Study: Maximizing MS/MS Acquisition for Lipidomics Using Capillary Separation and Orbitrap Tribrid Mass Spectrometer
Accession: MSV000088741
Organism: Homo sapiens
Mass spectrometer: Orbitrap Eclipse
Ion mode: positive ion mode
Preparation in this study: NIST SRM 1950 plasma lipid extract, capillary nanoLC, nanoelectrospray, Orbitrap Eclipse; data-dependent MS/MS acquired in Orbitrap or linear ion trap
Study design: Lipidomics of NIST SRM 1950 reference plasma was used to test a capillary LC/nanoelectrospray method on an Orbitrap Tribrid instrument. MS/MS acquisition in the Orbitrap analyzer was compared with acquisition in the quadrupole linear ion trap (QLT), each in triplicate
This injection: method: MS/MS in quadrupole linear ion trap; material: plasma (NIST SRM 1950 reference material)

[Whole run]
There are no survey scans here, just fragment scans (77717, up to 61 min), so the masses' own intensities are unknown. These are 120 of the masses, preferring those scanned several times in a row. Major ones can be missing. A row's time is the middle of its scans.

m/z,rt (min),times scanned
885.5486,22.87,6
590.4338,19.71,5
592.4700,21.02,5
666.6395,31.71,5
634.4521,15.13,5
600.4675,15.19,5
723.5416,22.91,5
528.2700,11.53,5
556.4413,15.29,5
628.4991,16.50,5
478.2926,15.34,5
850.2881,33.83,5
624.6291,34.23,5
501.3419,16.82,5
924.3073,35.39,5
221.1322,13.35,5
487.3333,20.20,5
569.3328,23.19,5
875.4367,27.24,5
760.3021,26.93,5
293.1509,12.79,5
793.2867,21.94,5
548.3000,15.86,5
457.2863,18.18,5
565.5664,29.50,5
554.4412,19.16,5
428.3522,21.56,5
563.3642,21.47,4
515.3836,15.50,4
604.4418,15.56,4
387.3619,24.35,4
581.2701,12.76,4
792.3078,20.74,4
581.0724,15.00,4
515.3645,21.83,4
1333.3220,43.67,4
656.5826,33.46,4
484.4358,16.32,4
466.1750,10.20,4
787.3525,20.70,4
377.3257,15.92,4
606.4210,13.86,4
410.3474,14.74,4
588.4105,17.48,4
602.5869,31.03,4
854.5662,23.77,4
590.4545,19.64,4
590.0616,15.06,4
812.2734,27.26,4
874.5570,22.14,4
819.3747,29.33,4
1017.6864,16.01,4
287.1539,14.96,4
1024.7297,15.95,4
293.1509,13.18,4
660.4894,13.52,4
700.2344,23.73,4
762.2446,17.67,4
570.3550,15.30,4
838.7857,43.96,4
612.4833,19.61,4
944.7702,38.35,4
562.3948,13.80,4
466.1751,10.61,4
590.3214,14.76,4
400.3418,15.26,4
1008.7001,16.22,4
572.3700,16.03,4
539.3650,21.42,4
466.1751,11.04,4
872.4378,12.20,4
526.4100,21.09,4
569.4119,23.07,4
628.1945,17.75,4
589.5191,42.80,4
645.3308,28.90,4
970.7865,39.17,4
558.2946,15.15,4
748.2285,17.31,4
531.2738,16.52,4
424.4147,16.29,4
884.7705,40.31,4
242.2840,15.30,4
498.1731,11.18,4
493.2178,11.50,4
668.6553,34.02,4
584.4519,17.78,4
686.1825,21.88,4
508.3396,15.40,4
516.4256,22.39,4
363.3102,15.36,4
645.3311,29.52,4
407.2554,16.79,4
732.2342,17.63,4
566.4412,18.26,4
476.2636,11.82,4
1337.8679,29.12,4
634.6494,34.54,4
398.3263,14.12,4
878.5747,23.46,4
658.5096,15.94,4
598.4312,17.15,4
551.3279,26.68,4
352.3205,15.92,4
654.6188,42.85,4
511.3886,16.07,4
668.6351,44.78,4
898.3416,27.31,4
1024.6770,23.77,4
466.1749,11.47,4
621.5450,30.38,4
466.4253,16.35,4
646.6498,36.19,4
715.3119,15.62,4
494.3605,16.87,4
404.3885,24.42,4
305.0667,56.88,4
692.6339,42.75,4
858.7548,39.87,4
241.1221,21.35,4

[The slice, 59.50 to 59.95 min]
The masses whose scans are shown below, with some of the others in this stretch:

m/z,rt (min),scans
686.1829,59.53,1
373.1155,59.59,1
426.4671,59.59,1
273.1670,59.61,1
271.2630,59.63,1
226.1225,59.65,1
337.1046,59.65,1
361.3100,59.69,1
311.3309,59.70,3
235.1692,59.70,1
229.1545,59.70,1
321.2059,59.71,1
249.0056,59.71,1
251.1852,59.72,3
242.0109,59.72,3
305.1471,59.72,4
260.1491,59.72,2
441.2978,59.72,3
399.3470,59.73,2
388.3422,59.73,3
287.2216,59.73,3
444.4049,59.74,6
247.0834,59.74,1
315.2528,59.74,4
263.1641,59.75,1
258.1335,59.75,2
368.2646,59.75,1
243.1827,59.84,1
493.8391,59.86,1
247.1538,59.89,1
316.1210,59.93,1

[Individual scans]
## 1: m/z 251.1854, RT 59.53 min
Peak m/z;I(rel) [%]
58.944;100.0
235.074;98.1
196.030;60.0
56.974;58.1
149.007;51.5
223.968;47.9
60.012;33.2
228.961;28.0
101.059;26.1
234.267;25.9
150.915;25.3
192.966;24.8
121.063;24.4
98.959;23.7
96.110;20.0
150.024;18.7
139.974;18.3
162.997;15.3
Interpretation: No confident match or formula.

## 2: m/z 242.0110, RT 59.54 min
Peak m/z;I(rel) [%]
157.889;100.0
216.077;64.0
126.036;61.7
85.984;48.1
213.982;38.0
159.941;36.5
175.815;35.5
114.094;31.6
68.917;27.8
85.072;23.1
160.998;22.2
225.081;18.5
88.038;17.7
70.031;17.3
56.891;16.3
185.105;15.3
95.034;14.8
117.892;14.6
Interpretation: Unknown.

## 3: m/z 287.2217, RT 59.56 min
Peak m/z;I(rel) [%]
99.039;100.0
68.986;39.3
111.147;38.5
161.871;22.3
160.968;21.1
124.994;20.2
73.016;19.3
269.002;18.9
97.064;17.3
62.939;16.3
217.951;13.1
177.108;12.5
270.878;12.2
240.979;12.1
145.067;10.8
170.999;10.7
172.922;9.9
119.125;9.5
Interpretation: Best ion formula, uncertain: C16H31O4+. Some main peaks are unassigned, so the spectrum may be mixed.

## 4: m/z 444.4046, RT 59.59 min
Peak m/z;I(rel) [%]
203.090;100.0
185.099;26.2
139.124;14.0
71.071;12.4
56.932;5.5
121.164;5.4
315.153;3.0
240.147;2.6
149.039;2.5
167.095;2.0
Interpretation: The ion is C26H54NO4+. A better scan would help confirm this. Some main peaks are unassigned, so the spectrum may be mixed.

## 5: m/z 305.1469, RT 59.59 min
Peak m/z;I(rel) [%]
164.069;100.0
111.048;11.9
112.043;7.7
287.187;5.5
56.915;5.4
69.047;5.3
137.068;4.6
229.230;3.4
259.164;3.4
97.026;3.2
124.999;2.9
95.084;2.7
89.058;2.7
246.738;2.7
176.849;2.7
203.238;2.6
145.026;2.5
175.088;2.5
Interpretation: Best ion formula, uncertain: C14H22N2NaO4+. Another ion of the same compound would help confirm this.

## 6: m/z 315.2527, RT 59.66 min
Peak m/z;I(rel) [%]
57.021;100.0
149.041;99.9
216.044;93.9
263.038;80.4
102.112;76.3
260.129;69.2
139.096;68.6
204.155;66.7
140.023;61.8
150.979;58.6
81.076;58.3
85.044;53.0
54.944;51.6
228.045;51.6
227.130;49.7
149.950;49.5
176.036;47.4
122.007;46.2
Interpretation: Best ion formula, uncertain: C18H35O4+. A better scan would help confirm this. Some main peaks are unassigned, so the spectrum may be mixed.

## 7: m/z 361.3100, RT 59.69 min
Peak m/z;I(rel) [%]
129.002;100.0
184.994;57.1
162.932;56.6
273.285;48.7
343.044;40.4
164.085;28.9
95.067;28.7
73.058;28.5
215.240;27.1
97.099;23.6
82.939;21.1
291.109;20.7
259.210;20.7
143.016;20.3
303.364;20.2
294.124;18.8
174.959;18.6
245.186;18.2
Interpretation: Unknown.

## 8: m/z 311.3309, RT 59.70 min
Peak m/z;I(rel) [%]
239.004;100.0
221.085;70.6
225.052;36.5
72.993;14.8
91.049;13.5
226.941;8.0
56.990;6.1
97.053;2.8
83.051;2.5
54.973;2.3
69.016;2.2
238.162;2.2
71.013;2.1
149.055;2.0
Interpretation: Reads as siloxane background ion. A better scan would help confirm this.

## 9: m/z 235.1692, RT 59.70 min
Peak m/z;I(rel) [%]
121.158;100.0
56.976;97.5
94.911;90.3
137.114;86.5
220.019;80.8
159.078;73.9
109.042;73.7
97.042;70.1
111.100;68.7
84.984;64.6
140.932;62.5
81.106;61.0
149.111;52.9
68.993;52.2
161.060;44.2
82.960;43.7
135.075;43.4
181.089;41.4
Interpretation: Best ion formula, uncertain: C15H23O2+. Some main peaks are unassigned, so the spectrum may be mixed.

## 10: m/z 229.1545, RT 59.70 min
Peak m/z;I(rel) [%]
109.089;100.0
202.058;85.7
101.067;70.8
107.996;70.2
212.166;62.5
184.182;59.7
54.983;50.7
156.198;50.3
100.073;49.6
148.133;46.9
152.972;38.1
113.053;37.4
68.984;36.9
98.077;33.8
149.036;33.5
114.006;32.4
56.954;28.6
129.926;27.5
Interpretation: Best ion formula, uncertain: C11H21N2O3+. A better scan would help confirm this. Some main peaks are unassigned, so the spectrum may be mixed.

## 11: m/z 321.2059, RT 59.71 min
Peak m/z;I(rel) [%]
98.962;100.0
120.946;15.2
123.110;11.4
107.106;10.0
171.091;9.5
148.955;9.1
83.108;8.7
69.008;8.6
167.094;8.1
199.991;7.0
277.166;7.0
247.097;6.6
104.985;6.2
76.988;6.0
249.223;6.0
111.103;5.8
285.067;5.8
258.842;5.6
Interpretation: No annotation.

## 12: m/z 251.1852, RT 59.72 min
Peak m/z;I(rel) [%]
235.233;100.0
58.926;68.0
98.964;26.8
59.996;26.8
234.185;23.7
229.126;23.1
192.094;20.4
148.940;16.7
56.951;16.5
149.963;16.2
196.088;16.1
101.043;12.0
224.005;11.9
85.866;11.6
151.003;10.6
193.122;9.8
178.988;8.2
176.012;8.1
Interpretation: Best ion formula, uncertain: C12H27O5+. Another ion of the same compound would help confirm this. Some main peaks are unassigned, so the spectrum may be mixed.

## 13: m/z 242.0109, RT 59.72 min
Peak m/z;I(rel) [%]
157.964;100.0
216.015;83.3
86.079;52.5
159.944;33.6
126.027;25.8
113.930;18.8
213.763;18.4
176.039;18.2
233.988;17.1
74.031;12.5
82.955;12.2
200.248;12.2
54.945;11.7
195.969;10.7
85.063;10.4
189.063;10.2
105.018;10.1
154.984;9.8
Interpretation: Neutral losses: C2H6O to 195.969.

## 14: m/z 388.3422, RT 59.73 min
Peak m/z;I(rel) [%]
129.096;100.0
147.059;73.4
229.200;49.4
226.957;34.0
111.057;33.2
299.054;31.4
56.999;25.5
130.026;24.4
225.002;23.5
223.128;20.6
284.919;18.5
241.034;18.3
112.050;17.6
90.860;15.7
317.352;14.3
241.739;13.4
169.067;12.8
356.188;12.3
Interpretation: Best ion formula, uncertain: C22H46NO4+. Some main peaks are unassigned, so the spectrum may be mixed.

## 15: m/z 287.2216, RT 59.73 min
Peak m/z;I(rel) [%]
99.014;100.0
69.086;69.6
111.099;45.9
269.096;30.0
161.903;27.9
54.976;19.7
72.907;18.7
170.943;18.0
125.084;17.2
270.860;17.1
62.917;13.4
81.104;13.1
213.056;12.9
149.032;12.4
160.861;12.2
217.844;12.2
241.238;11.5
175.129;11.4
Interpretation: No confident match or formula.

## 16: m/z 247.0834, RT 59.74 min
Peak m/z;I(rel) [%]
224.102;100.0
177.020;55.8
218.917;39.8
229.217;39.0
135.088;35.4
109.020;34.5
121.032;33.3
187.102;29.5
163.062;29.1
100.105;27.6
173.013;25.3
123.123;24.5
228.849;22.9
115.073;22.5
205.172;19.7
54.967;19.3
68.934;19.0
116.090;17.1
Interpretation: No annotation.

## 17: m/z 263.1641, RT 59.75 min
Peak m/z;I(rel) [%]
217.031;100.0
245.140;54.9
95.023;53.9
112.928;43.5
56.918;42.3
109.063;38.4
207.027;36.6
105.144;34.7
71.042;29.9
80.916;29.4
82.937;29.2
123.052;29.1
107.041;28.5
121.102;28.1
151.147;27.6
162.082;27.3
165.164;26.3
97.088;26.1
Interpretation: Assigned product ions: 165.164 C12H21+, 151.147 C11H19+. Best ion formula, uncertain: C16H23O3+. Some main peaks are unassigned, so the spectrum may be mixed.

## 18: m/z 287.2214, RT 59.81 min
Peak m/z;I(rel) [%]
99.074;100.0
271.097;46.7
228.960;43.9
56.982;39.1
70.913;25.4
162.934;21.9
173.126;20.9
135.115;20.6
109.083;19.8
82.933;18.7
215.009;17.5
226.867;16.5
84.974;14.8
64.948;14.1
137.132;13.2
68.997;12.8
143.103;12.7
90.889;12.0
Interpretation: Best ion formula, uncertain: C16H31O4+. A better scan would help confirm this. Some main peaks are unassigned, so the spectrum may be mixed.

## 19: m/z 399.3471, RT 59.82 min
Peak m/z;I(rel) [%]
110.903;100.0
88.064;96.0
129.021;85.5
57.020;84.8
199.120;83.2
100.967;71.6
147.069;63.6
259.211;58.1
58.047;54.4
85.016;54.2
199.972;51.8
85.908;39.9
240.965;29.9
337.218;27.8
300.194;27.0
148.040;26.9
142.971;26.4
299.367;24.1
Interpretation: Best ion formula, uncertain: C24H47O4+. A better scan would help confirm this. Some main peaks are unassigned, so the spectrum may be mixed.

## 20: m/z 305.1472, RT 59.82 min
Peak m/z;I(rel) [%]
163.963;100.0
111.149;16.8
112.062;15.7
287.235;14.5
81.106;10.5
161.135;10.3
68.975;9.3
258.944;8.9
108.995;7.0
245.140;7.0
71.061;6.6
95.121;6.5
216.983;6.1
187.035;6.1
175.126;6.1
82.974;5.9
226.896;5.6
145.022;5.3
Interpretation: Best ion formula, uncertain: C14H22N2NaO4+. A better scan would help confirm this. Some main peaks are unassigned, so the spectrum may be mixed.

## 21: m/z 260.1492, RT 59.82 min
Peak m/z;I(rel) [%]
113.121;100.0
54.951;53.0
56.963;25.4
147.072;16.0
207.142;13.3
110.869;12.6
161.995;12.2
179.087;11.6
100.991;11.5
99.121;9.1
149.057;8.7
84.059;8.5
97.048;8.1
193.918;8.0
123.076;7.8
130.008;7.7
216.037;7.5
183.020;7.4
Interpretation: Best ion formula, uncertain: C12H22NO5+. Some main peaks are unassigned, so the spectrum may be mixed.

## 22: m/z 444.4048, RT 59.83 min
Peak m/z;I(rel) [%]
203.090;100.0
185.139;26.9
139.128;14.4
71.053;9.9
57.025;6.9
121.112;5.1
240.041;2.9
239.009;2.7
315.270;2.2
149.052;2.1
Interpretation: The ion is C26H54NO4+. A better scan would help confirm this. Some main peaks are unassigned, so the spectrum may be mixed.

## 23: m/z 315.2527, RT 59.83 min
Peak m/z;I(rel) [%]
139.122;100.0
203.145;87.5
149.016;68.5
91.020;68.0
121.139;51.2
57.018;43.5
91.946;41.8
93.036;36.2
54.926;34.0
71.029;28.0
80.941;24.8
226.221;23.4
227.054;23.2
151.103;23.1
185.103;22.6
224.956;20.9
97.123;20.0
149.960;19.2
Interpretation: Best ion formula, uncertain: C18H35O4+. A better scan would help confirm this. Some main peaks are unassigned, so the spectrum may be mixed.

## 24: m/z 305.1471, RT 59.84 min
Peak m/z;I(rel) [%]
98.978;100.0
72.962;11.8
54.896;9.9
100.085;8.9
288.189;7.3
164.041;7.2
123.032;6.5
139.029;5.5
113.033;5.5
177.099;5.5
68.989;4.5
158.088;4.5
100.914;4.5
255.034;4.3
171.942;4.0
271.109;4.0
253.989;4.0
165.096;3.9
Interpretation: Best ion formula, uncertain: C14H22N2NaO4+. A better scan would help confirm this. Some main peaks are unassigned, so the spectrum may be mixed.

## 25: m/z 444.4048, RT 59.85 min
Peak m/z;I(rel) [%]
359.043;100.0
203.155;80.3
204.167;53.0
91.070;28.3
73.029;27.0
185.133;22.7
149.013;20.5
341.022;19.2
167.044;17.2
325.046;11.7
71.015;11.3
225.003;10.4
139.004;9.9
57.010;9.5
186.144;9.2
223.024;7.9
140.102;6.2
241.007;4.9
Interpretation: Best ion formula, uncertain: C26H54NO4+. Some main peaks are unassigned, so the spectrum may be mixed.

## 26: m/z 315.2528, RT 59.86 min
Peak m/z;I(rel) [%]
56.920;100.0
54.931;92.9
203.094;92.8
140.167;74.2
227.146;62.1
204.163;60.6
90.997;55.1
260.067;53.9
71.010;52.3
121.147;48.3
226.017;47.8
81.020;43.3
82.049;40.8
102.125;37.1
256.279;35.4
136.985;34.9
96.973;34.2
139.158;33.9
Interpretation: Best ion formula, uncertain: C18H35O4+. A better scan would help confirm this. Some main peaks are unassigned, so the spectrum may be mixed.

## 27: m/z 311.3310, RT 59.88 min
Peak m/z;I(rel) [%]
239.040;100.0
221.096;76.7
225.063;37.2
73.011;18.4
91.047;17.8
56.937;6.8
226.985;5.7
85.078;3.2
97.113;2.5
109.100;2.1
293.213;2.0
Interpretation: Reads as siloxane background ion. A better scan would help confirm this.

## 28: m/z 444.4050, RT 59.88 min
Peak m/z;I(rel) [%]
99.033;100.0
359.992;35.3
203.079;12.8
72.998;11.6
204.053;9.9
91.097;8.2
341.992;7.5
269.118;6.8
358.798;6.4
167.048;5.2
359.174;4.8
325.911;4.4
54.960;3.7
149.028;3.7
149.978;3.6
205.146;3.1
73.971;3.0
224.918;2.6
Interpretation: Best ion formula, uncertain: C26H54NO4+. A better scan would help confirm this. Some main peaks are unassigned, so the spectrum may be mixed.

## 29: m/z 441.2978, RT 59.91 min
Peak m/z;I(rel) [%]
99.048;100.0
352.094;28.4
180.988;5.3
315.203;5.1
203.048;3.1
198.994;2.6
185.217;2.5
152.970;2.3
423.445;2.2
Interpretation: Best ion formula, uncertain: C26H42NaO4+. Some main peaks are unassigned, so the spectrum may be mixed.

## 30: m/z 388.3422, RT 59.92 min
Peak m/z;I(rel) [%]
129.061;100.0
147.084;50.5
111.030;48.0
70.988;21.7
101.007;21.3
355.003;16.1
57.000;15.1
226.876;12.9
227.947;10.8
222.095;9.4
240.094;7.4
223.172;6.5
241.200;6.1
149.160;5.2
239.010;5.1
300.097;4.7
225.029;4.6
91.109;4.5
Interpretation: Best ion formula, uncertain: C22H46NO4+. A better scan would help confirm this. Some main peaks are unassigned, so the spectrum may be mixed.

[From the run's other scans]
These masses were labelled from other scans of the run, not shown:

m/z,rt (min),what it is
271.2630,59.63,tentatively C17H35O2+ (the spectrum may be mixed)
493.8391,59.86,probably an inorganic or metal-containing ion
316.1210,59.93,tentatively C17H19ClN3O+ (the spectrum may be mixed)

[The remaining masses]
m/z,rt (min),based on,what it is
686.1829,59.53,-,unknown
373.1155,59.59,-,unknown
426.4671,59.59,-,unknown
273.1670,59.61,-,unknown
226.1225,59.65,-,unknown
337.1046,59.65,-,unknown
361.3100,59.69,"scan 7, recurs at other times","unknown (perhaps background, or a peak's tail)"
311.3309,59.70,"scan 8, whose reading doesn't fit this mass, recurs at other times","unknown (perhaps background, or a peak's tail)"
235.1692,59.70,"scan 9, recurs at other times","tentatively C15H23O2+ (the spectrum may be mixed) (perhaps background, or a peak's tail)"
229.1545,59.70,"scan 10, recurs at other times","tentatively C11H21N2O3+ (the spectrum may be mixed) (perhaps background, or a peak's tail)"
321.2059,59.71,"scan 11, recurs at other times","unknown (perhaps background, or a peak's tail)"
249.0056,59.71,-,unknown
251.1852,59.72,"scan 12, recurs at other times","tentatively C12H27O5+ (the spectrum may be mixed) (perhaps background, or a peak's tail)"
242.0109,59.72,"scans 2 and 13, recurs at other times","unknown (perhaps background, or a peak's tail)"
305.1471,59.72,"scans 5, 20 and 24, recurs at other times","tentatively C14H22N2NaO4+ (perhaps background, or a peak's tail)"
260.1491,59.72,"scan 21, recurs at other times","tentatively C12H22NO5+ (the spectrum may be mixed) (perhaps background, or a peak's tail)"
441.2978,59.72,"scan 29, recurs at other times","tentatively C26H42NaO4+ (the spectrum may be mixed) (perhaps background, or a peak's tail)"
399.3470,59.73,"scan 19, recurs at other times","tentatively C24H47O4+ (the spectrum may be mixed) (perhaps background, or a peak's tail)"
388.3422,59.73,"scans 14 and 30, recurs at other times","tentatively C22H46NO4+ (the spectrum may be mixed) (perhaps background, or a peak's tail)"
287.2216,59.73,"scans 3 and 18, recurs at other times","tentatively C16H31O4+ (the spectrum may be mixed) (perhaps background, or a peak's tail)"
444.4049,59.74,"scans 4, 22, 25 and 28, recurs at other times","probably C26H54NO4+ (the spectrum may be mixed) (perhaps background, or a peak's tail)"
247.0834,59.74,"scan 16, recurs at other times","unknown (perhaps background, or a peak's tail)"
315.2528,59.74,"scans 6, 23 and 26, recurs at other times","tentatively C18H35O4+ (the spectrum may be mixed) (perhaps background, or a peak's tail)"
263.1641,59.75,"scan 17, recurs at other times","tentatively C16H23O3+ (the spectrum may be mixed) (perhaps background, or a peak's tail)"
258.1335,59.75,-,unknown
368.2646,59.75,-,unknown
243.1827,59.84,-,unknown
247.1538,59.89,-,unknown